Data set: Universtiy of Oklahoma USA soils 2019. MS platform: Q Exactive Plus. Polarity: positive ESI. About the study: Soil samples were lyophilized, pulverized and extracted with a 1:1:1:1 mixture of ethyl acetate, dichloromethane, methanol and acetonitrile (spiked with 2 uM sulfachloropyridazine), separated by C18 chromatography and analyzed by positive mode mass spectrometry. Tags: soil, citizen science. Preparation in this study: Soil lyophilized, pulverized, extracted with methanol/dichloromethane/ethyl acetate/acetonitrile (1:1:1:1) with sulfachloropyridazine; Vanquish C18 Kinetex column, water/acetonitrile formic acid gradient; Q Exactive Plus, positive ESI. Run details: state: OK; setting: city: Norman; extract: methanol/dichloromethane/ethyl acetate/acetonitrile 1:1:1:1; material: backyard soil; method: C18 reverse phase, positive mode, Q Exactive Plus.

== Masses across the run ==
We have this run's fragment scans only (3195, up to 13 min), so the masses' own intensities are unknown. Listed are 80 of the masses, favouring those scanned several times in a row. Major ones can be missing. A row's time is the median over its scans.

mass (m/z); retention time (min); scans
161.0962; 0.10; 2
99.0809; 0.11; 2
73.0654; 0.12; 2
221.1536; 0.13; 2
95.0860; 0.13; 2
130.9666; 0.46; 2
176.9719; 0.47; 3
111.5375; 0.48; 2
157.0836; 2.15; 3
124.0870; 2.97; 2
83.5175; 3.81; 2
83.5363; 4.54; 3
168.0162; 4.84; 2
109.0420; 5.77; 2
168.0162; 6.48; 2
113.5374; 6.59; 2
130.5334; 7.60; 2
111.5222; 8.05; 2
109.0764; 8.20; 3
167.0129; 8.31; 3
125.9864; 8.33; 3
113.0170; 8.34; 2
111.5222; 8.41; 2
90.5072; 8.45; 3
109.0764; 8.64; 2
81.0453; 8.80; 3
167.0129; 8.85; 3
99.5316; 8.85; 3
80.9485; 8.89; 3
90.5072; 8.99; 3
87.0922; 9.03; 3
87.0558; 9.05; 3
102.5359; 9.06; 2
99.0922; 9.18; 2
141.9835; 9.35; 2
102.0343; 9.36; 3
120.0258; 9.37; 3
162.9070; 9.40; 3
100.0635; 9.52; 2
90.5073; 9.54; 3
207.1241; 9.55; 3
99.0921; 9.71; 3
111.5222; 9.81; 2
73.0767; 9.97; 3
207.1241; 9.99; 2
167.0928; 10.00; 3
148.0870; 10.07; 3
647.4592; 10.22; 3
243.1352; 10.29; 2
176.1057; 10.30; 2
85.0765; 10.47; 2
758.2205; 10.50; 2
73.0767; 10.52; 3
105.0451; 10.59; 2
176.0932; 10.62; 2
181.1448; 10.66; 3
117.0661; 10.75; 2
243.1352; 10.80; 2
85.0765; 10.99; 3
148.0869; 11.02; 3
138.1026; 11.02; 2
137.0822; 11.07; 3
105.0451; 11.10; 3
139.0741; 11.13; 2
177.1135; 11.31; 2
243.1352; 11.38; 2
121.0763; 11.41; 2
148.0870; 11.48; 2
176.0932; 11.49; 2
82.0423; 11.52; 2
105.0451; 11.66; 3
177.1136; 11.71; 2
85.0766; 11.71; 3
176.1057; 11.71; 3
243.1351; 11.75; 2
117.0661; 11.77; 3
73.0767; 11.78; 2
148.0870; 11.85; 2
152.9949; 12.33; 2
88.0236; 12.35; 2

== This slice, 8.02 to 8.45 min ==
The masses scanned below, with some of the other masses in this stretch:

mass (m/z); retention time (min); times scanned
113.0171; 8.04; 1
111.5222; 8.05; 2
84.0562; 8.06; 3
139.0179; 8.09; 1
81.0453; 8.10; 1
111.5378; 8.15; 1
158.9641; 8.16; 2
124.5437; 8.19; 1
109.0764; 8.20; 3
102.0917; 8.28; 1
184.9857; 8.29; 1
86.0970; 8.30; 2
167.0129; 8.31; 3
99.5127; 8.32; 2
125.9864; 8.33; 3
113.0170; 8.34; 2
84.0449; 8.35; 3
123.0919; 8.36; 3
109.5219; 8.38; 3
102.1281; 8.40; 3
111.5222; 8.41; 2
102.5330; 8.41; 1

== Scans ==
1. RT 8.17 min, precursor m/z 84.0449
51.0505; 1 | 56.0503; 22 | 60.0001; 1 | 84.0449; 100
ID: Likely formula C4H5NO ([M+H]+, ion C4H6NO+). A better scan would help confirm this. Confidence 0.73.
Fragment ions:
  m/z 56.0503 C3H6N+ (CO lost)
  m/z 84.0449 C4H6NO+ (precursor)

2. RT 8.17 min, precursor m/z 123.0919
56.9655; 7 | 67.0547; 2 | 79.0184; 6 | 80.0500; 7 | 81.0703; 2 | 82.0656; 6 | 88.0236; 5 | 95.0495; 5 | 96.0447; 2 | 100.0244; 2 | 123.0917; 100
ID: The ion is C7H11N2+. A better scan would help confirm this.

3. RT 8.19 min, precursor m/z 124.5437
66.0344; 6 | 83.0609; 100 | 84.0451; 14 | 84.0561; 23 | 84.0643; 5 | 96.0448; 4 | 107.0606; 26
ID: Unassigned.

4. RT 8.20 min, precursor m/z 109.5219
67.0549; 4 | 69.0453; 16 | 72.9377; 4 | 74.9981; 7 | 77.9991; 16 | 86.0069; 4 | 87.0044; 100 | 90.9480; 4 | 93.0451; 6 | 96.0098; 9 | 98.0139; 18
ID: Not annotated.

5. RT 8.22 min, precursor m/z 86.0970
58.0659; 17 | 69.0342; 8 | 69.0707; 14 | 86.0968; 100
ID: Likely formula C5H11N ([M+H]+, ion C5H12N+). Confidence 0.90.
Fragment ions:
  m/z 58.0659 C3H8N+ (C2H4 lost)
  m/z 69.0707 C5H9+ (NH3 lost)
  m/z 86.0968 C5H12N+ (precursor)
Chance of each structure for C5H11N [M+H]+:
  Piperidine, C1CCNCC1 (0.41)
  3-methylbutan-1-imine, CC(C)CC=N (0.10)
  2-methylbutan-1-imine, CCC(C)C=N (0.04)
  something else (0.45)

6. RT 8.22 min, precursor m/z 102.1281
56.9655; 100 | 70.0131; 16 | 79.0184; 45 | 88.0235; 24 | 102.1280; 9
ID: Best ion formula, uncertain: C6H16N+. This spectrum alone may not be enough to confirm it. Some main peaks are unassigned, so the spectrum may be mixed.

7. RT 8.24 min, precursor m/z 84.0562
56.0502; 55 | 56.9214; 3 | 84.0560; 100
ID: Best ion formula, uncertain: C3H6N3+. A better scan would help confirm this.

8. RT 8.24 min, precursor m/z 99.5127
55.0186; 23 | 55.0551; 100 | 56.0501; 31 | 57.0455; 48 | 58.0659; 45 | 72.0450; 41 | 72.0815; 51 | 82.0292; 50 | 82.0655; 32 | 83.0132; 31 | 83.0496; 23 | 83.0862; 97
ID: Not annotated.

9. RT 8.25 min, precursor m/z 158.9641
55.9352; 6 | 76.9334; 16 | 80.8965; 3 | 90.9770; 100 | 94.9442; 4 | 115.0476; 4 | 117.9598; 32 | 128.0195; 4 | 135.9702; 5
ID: Likely salt cluster ion. Confidence 0.80.

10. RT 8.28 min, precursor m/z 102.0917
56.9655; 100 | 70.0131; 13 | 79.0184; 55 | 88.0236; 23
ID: Best ion formula, uncertain: C5H12NO+. Another ion of the same compound would help confirm this. Some main peaks are unassigned, so the spectrum may be mixed.

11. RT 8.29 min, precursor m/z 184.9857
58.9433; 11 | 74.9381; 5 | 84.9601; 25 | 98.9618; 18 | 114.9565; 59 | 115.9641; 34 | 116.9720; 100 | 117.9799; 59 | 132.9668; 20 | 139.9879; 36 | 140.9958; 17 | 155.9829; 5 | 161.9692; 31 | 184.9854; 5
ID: Likely inorganic or metal-containing ion. Confidence 0.80.

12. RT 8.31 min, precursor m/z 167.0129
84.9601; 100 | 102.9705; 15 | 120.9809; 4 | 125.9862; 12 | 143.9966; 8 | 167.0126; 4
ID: Reads as calcium adduct ion (CaC5H7N2O2+). Confidence 0.89.

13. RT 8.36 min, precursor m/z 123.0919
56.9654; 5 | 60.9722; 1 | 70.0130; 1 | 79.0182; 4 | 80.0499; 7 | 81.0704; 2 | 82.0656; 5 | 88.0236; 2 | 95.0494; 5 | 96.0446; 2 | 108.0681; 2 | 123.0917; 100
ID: The ion is C7H11N2+. A better scan would help confirm this.

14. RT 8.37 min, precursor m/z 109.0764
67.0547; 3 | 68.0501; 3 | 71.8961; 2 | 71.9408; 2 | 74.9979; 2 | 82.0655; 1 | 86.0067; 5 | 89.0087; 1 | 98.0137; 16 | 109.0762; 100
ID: Likely formula C6H8N2 ([M+H]+, ion C6H9N2+).

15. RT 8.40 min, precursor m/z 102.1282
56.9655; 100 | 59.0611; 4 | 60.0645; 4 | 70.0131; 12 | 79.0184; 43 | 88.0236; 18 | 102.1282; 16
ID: Best ion formula, uncertain: C6H16N+. This spectrum alone may not be enough to confirm it. Some main peaks are unassigned, so the spectrum may be mixed.

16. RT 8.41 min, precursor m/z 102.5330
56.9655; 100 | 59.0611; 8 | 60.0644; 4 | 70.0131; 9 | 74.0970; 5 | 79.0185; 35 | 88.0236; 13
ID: Unassigned.

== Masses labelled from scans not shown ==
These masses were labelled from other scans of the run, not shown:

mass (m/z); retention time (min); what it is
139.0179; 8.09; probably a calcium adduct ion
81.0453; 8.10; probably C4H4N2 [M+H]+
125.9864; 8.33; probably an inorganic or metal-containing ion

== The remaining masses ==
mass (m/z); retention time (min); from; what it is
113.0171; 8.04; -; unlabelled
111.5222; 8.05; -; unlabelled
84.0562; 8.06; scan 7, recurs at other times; tentatively C3H6N3+ (perhaps background, or a peak's tail)
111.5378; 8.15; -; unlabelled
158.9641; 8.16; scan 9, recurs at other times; probably a salt cluster ion (perhaps background, or a peak's tail)
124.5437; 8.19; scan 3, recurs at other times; unlabelled (perhaps background, or a peak's tail)
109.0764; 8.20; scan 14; probably C6H8N2 [M+H]+
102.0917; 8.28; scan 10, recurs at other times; tentatively C5H12NO+ (the spectrum may be mixed) (perhaps background, or a peak's tail)
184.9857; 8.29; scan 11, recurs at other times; probably an inorganic or metal-containing ion (perhaps background, or a peak's tail)
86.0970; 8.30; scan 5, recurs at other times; probably C5H11N [M+H]+ (perhaps background, or a peak's tail)
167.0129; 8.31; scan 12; probably a calcium adduct ion
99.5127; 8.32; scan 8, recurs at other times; unlabelled (perhaps background, or a peak's tail)
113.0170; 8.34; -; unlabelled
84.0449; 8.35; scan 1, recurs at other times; probably C4H5NO [M+H]+ (perhaps background, or a peak's tail)
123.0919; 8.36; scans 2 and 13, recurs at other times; probably C7H11N2+ (perhaps background, or a peak's tail)
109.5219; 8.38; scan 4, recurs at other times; unlabelled (perhaps background, or a peak's tail)
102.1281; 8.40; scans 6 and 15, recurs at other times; tentatively C6H16N+ (the spectrum may be mixed) (perhaps background, or a peak's tail)
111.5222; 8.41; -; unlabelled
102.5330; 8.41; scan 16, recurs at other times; unlabelled (perhaps background, or a peak's tail)